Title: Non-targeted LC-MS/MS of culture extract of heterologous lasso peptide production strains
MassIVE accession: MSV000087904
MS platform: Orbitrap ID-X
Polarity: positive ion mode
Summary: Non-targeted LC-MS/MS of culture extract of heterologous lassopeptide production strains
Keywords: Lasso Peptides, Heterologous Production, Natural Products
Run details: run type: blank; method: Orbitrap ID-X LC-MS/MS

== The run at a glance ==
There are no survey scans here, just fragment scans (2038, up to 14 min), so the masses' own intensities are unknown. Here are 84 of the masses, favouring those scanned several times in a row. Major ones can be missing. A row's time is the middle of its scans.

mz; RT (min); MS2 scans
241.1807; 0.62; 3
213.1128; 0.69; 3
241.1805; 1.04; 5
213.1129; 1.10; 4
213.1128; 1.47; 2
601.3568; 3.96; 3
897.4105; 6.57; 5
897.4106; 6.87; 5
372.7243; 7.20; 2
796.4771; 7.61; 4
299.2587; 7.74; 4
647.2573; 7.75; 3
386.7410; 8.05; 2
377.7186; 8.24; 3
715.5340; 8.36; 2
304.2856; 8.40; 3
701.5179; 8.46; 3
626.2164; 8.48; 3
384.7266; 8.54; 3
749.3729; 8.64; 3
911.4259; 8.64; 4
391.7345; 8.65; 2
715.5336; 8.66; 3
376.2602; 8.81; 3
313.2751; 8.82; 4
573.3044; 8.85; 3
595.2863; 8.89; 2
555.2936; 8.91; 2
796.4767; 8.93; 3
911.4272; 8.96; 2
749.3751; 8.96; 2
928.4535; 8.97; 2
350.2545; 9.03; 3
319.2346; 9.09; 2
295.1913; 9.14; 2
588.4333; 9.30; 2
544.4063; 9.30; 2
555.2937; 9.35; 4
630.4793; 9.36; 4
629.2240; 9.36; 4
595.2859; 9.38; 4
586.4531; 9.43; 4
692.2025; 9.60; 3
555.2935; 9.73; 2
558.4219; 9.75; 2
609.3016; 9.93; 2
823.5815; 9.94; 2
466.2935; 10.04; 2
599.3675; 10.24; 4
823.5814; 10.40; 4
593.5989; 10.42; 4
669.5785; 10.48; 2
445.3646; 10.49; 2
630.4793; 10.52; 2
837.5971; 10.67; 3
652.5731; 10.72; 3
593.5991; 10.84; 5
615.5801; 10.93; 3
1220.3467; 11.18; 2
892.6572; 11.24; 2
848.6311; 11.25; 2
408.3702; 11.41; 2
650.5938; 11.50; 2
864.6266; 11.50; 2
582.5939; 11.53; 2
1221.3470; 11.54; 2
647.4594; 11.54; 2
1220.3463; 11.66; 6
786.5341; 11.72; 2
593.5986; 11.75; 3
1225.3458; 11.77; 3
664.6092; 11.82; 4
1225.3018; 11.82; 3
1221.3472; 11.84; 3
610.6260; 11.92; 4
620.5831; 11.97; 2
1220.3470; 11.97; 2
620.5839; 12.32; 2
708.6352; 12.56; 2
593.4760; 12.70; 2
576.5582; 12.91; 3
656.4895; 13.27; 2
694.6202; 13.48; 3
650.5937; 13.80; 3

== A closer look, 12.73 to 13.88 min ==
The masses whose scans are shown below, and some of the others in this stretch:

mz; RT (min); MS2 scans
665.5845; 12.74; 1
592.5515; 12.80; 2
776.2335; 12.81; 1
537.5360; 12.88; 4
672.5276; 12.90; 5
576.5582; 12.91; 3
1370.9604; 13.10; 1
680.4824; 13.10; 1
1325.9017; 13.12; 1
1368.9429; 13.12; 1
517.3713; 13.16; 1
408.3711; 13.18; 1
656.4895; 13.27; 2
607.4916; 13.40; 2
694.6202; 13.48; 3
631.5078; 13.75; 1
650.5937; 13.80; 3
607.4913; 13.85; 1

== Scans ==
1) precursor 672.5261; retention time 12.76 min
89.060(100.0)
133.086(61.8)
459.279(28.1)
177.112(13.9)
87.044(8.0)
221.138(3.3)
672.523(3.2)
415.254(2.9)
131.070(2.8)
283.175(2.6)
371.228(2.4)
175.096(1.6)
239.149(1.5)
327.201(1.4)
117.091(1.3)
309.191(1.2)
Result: Likely formula C34H70O11 ([M+NH4]+, ion C34H74NO11+). (p = 0.93). Class: Organooxygen compounds.
Annotated peaks: 672.523 precursor | 459.279 C20H43O11+ | 89.060 C4H9O2+ | 87.044 C4H7O2+
Structure candidates for C34H70O11 [M+NH4]+, most likely first: CCCCCCCCCCCCCCOCCOCCOCCOCCOCCOCCOCCOCCOCCOCCO, p=0.28 | CCCCCCCCCCCCC(C)OCCOCCOCCOCCOCCOCCOCCOCCOCCOCCO (in silico), p=0.05 | not listed, p=0.67

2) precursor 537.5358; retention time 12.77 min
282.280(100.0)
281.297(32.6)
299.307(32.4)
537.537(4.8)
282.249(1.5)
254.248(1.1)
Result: [M+H]+ of C34H68N2O2; probably N-[2-(hexadecanoylamino)ethyl]hexadecanamide, CCCCCCCCCCCCCCCC(=O)NCCNC(=O)CCCCCCCCCCCCCCC or a near isomer. (p = 0.73).
Annotated peaks: 537.537 precursor | 299.307 C18H39N2O+ | 282.280 C18H36NO+ | 281.297 C18H37N2+

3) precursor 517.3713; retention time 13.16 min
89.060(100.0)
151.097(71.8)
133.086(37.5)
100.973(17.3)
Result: Best ion formula, uncertain: C26H54NaO8+. (p = 0.54).
Annotated peaks: 151.097 C6H15O4+ | 89.060 C4H9O2+
Structure candidates for C26H54O8 [M+Na]+, most likely first: Dodecylheptaglycol, CCCCCCCCCCCCOCCOCCOCCOCCOCCOCCOCCO, p=0.39 | not listed, p=0.61

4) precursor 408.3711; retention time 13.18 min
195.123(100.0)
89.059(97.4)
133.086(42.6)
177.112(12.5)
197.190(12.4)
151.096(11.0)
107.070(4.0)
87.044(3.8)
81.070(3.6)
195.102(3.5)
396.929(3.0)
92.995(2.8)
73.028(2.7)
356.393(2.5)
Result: [M+NH4]+ of C22H46O5; a weak lead is 2-[2-[2-(2-tetradecoxyethoxy)ethoxy]ethoxy]ethanol, CCCCCCCCCCCCCCOCCOCCOCCOCCO or something close to it. (p = 0.64).
Annotated peaks: 197.190 C13H25O+ | 195.123 C8H19O5+ | 151.096 C6H15O4+

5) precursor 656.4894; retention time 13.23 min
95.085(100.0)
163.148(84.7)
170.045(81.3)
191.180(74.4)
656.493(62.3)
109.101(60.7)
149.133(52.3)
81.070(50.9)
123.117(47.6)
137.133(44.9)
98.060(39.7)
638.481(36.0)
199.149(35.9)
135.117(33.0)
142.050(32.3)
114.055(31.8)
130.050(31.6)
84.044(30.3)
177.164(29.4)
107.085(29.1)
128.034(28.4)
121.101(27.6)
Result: Fragments with one fitting formula: 163.148 C12H19+, 149.133 C11H17+, 142.050 C6H8NO3+, 137.133 C10H17+, 135.117 C10H15+, 130.050 C5H8NO3+, 128.034 C5H6NO3+, 123.117 C9H15+, 121.101 C9H13+, 114.055 C5H8NO2+, 109.101 C8H13+, 107.085 C8H11+, 95.085 C7H11+, 84.044 C4H6NO+, 81.070 C6H9+. Often a marker: 84.044 (glutamate or glutamine fragment); isomers are possible. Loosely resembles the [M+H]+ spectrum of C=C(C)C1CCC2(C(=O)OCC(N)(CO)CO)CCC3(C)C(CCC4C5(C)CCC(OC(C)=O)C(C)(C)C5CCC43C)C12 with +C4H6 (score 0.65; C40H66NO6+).

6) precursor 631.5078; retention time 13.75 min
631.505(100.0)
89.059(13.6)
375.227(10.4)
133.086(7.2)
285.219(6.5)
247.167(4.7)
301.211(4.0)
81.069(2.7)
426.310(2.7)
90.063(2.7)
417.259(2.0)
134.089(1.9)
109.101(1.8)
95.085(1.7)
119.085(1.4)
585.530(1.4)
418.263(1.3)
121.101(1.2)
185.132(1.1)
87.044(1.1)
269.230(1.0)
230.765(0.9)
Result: Fragments with one fitting formula: 121.101 C9H13+, 119.085 C9H11+, 109.101 C8H13+, 95.085 C7H11+, 89.059 C4H9O2+, 87.044 C4H7O2+, 81.069 C6H9+. Often a marker: 89.059 (polyethylene glycol unit); isomers are possible.

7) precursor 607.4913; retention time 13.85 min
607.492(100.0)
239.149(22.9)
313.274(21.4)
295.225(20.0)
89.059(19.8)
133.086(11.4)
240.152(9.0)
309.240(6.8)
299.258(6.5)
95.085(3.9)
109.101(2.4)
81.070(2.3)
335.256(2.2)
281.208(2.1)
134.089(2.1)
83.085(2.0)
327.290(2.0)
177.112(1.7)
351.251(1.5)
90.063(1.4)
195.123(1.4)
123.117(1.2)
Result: Fragments with one fitting formula: 123.117 C9H15+, 109.101 C8H13+, 95.085 C7H11+, 89.059 C4H9O2+, 83.085 C6H11+, 81.070 C6H9+. Often a marker: 89.059 (polyethylene glycol unit); isomers are possible.

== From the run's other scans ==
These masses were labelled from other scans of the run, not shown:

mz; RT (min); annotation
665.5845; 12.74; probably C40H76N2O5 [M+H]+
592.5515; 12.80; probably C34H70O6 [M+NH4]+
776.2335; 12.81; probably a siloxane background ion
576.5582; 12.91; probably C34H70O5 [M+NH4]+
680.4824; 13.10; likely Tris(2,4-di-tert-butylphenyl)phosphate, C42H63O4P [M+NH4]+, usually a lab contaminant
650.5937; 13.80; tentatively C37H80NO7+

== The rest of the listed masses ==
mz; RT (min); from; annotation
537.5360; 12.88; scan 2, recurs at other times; likely N-[2-(hexadecanoylamino)ethyl]hexadecanamide or an isomer, C34H68N2O2 [M+H]+, usually a lab contaminant (perhaps background, or a peak's tail)
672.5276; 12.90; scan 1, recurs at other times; probably C34H70O11 [M+NH4]+ (perhaps background, or a peak's tail)
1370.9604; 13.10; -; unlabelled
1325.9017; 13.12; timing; probably [2M+H]+ of the molecule that gives 680.4824 (likely Tris(2,4-di-tert-butylphenyl)phosphate), usually a lab contaminant
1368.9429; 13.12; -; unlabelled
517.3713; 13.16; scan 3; tentatively C26H54NaO8+
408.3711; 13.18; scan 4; tentatively 2-[2-[2-(2-tetradecoxyethoxy)ethoxy]ethoxy]ethanol or an isomer, C22H46O5 [M+NH4]+, usually a lab contaminant
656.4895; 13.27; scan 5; unlabelled
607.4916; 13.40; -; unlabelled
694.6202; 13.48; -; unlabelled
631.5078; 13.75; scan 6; unlabelled
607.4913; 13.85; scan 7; unlabelled

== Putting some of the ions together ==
- At 13.10 min, 2 masses probably come from one molecule, likely Tris(2,4-di-tert-butylphenyl)phosphate (C42H63O4P), usually a lab contaminant: 680.4824 [M+NH4]+ and 1325.9017 [2M+H]+.